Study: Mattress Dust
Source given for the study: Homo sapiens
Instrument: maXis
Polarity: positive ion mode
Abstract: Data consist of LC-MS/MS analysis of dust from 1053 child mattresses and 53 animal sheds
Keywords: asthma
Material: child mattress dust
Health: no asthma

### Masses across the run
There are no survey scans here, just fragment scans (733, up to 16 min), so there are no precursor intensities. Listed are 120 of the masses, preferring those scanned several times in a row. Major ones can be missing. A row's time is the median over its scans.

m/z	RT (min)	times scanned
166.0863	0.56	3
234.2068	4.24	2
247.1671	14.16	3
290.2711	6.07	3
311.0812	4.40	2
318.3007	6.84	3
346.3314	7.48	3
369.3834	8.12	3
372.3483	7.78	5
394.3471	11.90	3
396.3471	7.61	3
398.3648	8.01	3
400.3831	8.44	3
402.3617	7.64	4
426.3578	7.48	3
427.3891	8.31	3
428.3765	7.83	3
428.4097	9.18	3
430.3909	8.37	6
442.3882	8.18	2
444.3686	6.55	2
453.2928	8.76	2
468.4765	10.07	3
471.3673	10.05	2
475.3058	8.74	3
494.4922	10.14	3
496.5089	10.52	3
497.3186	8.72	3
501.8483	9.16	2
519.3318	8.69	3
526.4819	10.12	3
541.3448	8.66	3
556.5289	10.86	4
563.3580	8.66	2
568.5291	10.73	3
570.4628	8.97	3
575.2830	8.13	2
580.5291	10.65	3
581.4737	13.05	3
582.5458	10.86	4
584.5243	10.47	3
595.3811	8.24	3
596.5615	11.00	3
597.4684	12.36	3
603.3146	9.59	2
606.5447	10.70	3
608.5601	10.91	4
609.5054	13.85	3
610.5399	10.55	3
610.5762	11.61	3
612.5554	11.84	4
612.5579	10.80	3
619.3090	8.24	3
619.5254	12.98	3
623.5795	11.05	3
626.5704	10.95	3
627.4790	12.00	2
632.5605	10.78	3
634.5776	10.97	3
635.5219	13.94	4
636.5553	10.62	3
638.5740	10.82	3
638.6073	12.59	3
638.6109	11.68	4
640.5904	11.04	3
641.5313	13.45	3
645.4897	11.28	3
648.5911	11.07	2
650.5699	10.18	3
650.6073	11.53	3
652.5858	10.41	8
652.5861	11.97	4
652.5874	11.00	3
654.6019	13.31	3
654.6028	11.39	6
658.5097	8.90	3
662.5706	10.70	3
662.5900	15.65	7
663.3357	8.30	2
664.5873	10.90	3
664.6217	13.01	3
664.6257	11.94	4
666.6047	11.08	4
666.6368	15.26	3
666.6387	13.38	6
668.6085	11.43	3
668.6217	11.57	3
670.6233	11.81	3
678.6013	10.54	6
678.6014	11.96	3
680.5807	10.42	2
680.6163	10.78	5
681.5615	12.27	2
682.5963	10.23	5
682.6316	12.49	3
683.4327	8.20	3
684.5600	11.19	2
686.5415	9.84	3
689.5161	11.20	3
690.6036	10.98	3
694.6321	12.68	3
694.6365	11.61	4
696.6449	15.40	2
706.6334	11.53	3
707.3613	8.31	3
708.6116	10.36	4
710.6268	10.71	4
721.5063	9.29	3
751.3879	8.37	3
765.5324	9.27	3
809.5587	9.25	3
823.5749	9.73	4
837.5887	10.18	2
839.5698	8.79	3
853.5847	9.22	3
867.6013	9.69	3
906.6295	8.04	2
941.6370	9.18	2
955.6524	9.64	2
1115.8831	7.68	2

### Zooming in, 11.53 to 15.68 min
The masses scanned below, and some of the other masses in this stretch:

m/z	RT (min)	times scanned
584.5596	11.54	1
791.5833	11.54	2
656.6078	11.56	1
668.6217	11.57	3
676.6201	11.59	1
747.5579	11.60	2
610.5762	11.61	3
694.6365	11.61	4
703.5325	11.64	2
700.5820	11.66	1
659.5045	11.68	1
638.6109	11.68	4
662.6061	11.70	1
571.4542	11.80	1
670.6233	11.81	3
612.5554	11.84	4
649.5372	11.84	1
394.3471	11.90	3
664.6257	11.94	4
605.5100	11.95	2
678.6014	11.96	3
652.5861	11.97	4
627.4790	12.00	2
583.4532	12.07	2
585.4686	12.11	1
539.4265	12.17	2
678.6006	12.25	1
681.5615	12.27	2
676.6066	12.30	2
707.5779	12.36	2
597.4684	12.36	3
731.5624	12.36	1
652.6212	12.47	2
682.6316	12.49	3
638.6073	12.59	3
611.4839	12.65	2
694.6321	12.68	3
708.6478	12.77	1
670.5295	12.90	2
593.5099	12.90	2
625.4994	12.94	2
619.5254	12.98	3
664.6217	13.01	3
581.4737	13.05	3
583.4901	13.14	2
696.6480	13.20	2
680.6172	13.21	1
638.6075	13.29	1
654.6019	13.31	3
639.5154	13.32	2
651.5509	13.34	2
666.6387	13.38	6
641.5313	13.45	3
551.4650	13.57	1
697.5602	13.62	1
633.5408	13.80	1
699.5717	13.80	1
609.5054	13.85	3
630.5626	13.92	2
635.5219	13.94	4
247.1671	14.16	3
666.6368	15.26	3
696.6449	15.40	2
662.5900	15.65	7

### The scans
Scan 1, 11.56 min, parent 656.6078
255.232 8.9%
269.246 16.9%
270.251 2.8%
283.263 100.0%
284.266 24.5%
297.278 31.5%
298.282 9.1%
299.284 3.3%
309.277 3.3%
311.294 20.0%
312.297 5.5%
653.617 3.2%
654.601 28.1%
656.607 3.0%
Best ion formula, uncertain: C40H80NO5+.

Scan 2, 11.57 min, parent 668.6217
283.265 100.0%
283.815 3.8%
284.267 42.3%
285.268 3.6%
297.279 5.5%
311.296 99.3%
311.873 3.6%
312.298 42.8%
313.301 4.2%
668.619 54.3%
Best ion formula, uncertain: C41H82NO5+.
Fragment ions: m/z 668.619 C41H82NO5+ precursor | m/z 311.296 C20H39O2+ | m/z 297.279 C19H37O2+

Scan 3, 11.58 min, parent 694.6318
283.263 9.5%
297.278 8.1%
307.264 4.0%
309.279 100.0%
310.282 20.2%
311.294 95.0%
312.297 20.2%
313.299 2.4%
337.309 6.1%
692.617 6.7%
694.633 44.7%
Best ion formula, uncertain: C43H84NO5+. Confidence 0.59.
Fragment ions: m/z 694.633 C43H84NO5+ precursor | m/z 337.309 C22H41O2+ | m/z 311.294 C20H39O2+ | m/z 309.279 C20H37O2+ | m/z 297.278 C19H37O2+
Ranked candidates for C43H84NO5 [M]+: CCCCCCCCC=CCCCCCCCC(=O)OCC[N+](C)(CCO)CCOC(=O)CCCCCCCCCCCCCCCCC 0.48 | other 0.52

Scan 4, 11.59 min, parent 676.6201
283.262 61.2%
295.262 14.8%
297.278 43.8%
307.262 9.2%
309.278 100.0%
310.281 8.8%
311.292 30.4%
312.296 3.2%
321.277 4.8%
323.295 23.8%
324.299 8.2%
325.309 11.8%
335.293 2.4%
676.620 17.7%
Best ion formula, uncertain: C43H82NO4+. Another ion of the same compound would help confirm this. Confidence 0.70.
Fragment ions: m/z 676.620 C43H82NO4+ precursor | m/z 325.309 C21H41O2+ | m/z 323.295 C21H39O2+ | m/z 321.277 C21H37O2+ | m/z 311.292 C20H39O2+ | m/z 309.278 C20H37O2+ | m/z 307.262 C20H35O2+ | m/z 297.278 C19H37O2+ | m/z 295.262 C19H35O2+

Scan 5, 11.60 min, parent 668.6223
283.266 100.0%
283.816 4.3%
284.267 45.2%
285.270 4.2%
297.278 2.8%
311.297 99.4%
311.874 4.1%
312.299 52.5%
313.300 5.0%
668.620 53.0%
Best ion formula, uncertain: C41H82NO5+.
Fragment ions: m/z 668.620 C41H82NO5+ precursor | m/z 311.297 C20H39O2+

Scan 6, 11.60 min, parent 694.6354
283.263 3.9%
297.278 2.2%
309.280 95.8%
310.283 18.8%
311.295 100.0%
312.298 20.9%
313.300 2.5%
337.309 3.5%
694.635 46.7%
Best ion formula, uncertain: C43H84NO5+.
Fragment ions: m/z 694.635 C43H84NO5+ precursor | m/z 311.295 C20H39O2+ | m/z 309.280 C20H37O2+

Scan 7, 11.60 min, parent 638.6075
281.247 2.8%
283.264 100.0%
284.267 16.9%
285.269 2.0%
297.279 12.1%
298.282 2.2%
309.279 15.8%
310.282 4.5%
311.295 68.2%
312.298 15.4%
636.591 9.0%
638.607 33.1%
Best ion formula, uncertain: C40H80NO4+. Confidence 0.85.
Fragment ions: m/z 638.607 C40H80NO4+ precursor | m/z 311.295 C20H39O2+ | m/z 309.279 C20H37O2+ | m/z 297.279 C19H37O2+

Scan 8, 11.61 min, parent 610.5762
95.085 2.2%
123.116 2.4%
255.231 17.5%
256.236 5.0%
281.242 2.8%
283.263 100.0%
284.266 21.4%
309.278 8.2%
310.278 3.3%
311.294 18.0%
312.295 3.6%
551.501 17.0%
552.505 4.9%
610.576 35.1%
Best ion formula, uncertain: C38H76NO4+. Confidence 0.82.
Fragment ions: m/z 610.576 C38H76NO4+ precursor | m/z 551.501 C35H67O4+ (loss of C3H9N) | m/z 311.294 C20H39O2+ | m/z 309.278 C20H37O2+ | m/z 255.231 C16H31O2+
Ranked candidates for C38H76NO4 [M]+: bis(2-hexadecanoyloxyethyl)-dimethylazanium, CCCCCCCCCCCCCCCC(=O)OCC[N+](C)(C)CCOC(=O)CCCCCCCCCCCCCCC 0.36 | other 0.64

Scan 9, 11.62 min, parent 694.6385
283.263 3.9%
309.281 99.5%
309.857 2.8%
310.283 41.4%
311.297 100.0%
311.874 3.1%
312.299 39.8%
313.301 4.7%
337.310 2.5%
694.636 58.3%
Best ion formula, uncertain: C43H84NO5+. Confidence 0.59.
Fragment ions: m/z 694.636 C43H84NO5+ precursor | m/z 311.297 C20H39O2+ | m/z 309.281 C20H37O2+
Ranked candidates for C43H84NO5 [M]+: CCCCCCCCC=CCCCCCCCC(=O)OCC[N+](C)(CCO)CCOC(=O)CCCCCCCCCCCCCCCCC 0.48 | other 0.52

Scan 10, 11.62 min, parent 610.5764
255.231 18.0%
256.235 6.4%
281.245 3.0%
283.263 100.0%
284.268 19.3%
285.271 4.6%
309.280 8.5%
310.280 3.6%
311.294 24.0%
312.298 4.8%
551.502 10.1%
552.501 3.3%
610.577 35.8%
Best ion formula, uncertain: C38H76NO4+. Confidence 0.82.
Fragment ions: m/z 610.577 C38H76NO4+ precursor | m/z 551.502 C35H67O4+ (loss of C3H9N) | m/z 311.294 C20H39O2+ | m/z 309.280 C20H37O2+ | m/z 255.231 C16H31O2+
Ranked candidates for C38H76NO4 [M]+: bis(2-hexadecanoyloxyethyl)-dimethylazanium, CCCCCCCCCCCCCCCC(=O)OCC[N+](C)(C)CCOC(=O)CCCCCCCCCCCCCCC 0.36 | other 0.64

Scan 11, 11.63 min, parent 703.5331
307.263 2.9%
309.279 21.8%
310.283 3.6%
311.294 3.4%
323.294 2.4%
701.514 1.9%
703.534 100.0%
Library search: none. Tentative formulas, best first: C39H75O10+, score 0.20.

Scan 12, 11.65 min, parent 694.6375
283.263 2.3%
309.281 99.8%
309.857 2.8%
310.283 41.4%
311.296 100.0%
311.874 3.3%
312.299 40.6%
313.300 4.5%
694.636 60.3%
Best ion formula, uncertain: C43H84NO5+. Confidence 0.59.
Fragment ions: m/z 694.636 C43H84NO5+ precursor | m/z 311.296 C20H39O2+ | m/z 309.281 C20H37O2+
Ranked candidates for C43H84NO5 [M]+: CCCCCCCCC=CCCCCCCCC(=O)OCC[N+](C)(CCO)CCOC(=O)CCCCCCCCCCCCCCCCC 0.48 | other 0.52

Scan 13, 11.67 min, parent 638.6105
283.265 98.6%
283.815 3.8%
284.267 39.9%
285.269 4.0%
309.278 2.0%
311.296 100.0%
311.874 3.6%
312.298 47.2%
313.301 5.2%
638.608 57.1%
Best ion formula, uncertain: C40H80NO4+. Confidence 0.85.
Fragment ions: m/z 638.608 C40H80NO4+ precursor | m/z 311.296 C20H39O2+

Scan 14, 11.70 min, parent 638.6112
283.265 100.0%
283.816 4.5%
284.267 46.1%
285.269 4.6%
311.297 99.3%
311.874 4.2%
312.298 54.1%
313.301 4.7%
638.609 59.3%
Best ion formula, uncertain: C40H80NO4+. Confidence 0.85.
Fragment ions: m/z 638.609 C40H80NO4+ precursor | m/z 311.297 C20H39O2+

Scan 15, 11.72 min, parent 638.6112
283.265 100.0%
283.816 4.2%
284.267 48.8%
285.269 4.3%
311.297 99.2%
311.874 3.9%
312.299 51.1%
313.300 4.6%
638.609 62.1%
Best ion formula, uncertain: C40H80NO4+. Confidence 0.85.
Fragment ions: m/z 638.609 C40H80NO4+ precursor | m/z 311.297 C20H39O2+

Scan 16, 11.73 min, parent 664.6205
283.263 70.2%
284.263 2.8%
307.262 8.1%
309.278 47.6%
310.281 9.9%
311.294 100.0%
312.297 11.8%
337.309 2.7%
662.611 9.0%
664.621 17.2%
Likely formula C42H82NO4 ([M]+, ion C42H82NO4+). Confidence 0.76.
Fragment ions: m/z 664.621 C42H82NO4+ precursor | m/z 311.294 C20H39O2+ | m/z 309.278 C20H37O2+ | m/z 307.262 C20H35O2+
Ranked candidates for C42H82NO4 [M]+: CCCCCCCCC=CCCCCCCCC(=O)OCC[N+](C)(C)CCOC(=O)CCCCCCCCCCCCCCCCC (in silico) 0.16 | other 0.84

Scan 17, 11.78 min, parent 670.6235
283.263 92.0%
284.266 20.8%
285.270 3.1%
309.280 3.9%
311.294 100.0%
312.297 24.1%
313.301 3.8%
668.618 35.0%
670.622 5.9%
Best ion formula, uncertain: C41H82NO5+.

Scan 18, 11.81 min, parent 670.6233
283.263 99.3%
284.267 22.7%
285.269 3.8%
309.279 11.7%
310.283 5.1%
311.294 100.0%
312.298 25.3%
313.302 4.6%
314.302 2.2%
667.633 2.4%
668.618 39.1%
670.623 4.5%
Best ion formula, uncertain: C41H82NO5+.

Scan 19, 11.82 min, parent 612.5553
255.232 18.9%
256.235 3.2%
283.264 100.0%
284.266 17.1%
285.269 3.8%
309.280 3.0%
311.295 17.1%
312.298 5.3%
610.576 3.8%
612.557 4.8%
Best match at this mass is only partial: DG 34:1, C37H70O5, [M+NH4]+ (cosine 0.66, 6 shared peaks). Formula: undetermined.

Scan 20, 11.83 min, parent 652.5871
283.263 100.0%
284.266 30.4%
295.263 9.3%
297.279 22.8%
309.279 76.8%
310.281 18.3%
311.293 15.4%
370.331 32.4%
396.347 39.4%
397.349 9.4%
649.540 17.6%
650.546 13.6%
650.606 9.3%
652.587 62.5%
Likely formula C40H77NO5 ([M+H]+, ion C40H78NO5+). Confidence 0.86.
Fragment ions: m/z 652.587 C40H78NO5+ precursor | m/z 396.347 C24H46NO3+ | m/z 370.331 C22H44NO3+ | m/z 311.293 C20H39O2+ | m/z 309.279 C20H37O2+ | m/z 297.279 C19H37O2+ | m/z 295.263 C19H35O2+
Ranked candidates for C40H77NO5 [M+H]+: CCCCCCCCC=CCCCCCCCC(=O)OCCN(CCO)CCOC(=O)CCCCCCCCCCCCCCC (in silico) 0.17 | other 0.83

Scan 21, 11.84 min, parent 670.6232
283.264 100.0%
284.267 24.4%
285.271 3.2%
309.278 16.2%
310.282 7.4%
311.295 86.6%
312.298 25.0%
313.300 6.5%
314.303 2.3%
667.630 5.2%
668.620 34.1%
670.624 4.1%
Best ion formula, uncertain: C41H82NO5+.

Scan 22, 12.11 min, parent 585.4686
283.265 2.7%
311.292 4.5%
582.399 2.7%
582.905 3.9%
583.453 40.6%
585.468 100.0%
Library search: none. Tentative formulas, best first: C41H61O2+, score 0.23; C34H65O7+, score 0.16; C38H65O2S+, score 0.11.

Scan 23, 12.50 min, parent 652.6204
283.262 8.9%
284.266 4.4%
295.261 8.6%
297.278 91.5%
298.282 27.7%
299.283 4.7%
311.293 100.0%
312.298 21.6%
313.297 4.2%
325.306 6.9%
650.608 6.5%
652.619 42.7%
Best ion formula, uncertain: C41H82NO4+.
Fragment ions: m/z 652.619 C41H82NO4+ precursor | m/z 325.306 C21H41O2+ | m/z 311.293 C20H39O2+ | m/z 297.278 C19H37O2+ | m/z 295.261 C19H35O2+

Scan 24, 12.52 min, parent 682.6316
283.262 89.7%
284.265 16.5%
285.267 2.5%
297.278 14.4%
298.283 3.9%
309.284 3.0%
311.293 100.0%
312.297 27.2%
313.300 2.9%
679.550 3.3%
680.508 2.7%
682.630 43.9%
Best ion formula, uncertain: C42H84NO5+. Confidence 0.64.
Fragment ions: m/z 682.630 C42H84NO5+ precursor | m/z 311.293 C20H39O2+ | m/z 297.278 C19H37O2+

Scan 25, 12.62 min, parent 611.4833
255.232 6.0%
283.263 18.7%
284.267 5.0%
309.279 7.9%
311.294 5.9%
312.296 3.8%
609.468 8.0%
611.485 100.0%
Best ion formula, uncertain: C34H68NaO7+. Confidence 0.66.
Fragment ions: m/z 611.485 C34H68NaO7+ precursor | m/z 311.294 C20H39O2+ | m/z 255.232 C16H31O2+
Ranked candidates for C34H68O7 [M+Na]+: CCCCCCCCCCCCCCCC(=O)OCCOCCOCCOCCOCCOCCCCCCCC 0.18 | CCCCCCCCCCCCCCCCCC(=O)OCCOCCOCCOCCOCCOCCCCCC 0.12 | other 0.70

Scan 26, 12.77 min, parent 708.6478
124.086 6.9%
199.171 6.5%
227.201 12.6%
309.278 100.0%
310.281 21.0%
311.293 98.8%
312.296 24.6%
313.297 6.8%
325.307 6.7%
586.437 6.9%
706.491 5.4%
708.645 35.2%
Best ion formula, uncertain: C44H86NO5+.
Fragment ions: m/z 708.645 C44H86NO5+ precursor | m/z 325.307 C21H41O2+ | m/z 311.293 C20H39O2+ | m/z 309.278 C20H37O2+ | m/z 227.201 C14H27O2+ | m/z 199.171 C12H23O2+

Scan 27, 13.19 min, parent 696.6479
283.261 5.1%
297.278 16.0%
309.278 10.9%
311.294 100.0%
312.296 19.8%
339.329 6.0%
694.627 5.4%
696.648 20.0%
Best ion formula, uncertain: C43H86NO5+. Confidence 0.61.
Fragment ions: m/z 696.648 C43H86NO5+ precursor | m/z 339.329 C22H43O2+ | m/z 311.294 C20H39O2+ | m/z 309.278 C20H37O2+ | m/z 297.278 C19H37O2+
Ranked candidates for C43H86NO5 [M]+: 2-hydroxyethyl-methyl-bis(2-octadecanoyloxyethyl)azanium, CCCCCCCCCCCCCCCCCC(=O)OCC[N+](C)(CCO)CCOC(=O)CCCCCCCCCCCCCCCCC 0.29 | other 0.71

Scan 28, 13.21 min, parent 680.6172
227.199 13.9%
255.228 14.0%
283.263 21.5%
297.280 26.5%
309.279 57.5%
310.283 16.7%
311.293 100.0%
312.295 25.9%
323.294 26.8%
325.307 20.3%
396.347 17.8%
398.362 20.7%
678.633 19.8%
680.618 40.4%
Best ion formula, uncertain: C42H82NO5+. Confidence 0.76.
Fragment ions: m/z 680.618 C42H82NO5+ precursor | m/z 398.362 C24H48NO3+ | m/z 396.347 C24H46NO3+ | m/z 325.307 C21H41O2+ | m/z 323.294 C21H39O2+ | m/z 311.293 C20H39O2+ | m/z 309.279 C20H37O2+ | m/z 297.280 C19H37O2+ | m/z 227.199 C14H27O2+

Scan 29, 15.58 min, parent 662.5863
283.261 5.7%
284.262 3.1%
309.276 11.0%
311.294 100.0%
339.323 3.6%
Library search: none. Tentative formulas, best first: C45H76NO2+, score 0.64. If right, neutral C45H72O2, [M+NH4]+. Assuming C45H76NO2+: fragment formulas: 311.294 C20H39O2+, 309.276 C20H37O2+.

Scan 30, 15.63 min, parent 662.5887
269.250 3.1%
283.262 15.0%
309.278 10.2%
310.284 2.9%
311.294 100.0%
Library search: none. Tentative formulas, best first: C45H76NO2+, score 0.41; C38H80NO7+, score 0.09.

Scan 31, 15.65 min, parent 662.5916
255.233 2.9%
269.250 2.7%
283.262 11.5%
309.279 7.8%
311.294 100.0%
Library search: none. Tentative formulas, best first: C38H80NO7+, score 0.37; C45H76NO2+, score 0.16.

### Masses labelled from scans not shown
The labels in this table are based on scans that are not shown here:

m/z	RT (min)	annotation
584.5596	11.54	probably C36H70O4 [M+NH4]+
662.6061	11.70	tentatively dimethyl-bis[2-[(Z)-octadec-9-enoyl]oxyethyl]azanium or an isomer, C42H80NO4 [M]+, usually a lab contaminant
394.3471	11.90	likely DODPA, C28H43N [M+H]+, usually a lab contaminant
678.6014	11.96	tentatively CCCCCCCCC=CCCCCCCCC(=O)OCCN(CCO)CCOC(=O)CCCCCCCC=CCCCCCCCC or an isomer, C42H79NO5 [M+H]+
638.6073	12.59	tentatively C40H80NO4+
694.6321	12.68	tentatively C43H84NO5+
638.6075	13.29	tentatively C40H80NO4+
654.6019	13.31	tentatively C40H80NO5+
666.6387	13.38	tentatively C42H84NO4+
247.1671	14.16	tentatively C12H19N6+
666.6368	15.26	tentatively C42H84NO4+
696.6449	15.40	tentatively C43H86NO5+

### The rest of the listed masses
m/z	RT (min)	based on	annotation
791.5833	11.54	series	probably a PEG-type polymer or detergent, one of a series 44.026 Da apart in neutral mass
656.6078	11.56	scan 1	perhaps an isotope peak of C40H80NO5+
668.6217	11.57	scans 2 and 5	tentatively C41H82NO5+
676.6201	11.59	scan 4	tentatively C43H82NO4+
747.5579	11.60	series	probably a PEG-type polymer or detergent, one of a series 44.026 Da apart in neutral mass
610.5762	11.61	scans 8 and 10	tentatively C38H76NO4+
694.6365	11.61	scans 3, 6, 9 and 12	tentatively C43H84NO5+
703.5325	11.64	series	probably a PEG-type polymer or detergent, one of a series 44.026 Da apart in neutral mass
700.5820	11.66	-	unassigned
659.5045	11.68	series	probably a PEG-type polymer or detergent, one of a series 44.026 Da apart in neutral mass
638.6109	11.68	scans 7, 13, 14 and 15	tentatively C40H80NO4+
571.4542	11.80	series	probably a PEG-type polymer or detergent, one of a series 44.026 Da apart in neutral mass
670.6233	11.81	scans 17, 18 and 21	perhaps an isotope peak of C41H82NO5+
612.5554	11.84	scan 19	unassigned
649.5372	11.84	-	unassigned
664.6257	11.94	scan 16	probably C42H82NO4 [M]+
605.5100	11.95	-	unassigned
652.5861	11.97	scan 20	probably C40H77NO5 [M+H]+
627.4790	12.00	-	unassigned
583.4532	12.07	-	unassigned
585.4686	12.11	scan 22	unassigned
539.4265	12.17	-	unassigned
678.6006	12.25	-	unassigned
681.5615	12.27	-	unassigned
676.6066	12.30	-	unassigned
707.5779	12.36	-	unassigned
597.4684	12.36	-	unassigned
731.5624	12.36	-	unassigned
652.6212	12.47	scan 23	tentatively C41H82NO4+
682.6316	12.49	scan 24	tentatively C42H84NO5+
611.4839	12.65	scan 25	tentatively C34H68NaO7+
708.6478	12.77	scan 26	tentatively C44H86NO5+
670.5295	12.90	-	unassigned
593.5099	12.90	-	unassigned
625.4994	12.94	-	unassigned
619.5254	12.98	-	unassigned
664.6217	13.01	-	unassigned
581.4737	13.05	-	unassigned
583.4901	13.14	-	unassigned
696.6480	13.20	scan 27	tentatively C43H86NO5+
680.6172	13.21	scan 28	tentatively C42H82NO5+
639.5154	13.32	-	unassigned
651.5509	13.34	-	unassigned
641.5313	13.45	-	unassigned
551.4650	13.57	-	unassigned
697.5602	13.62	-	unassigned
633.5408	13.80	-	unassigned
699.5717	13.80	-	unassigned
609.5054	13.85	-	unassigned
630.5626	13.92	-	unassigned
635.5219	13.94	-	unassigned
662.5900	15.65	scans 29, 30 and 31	unassigned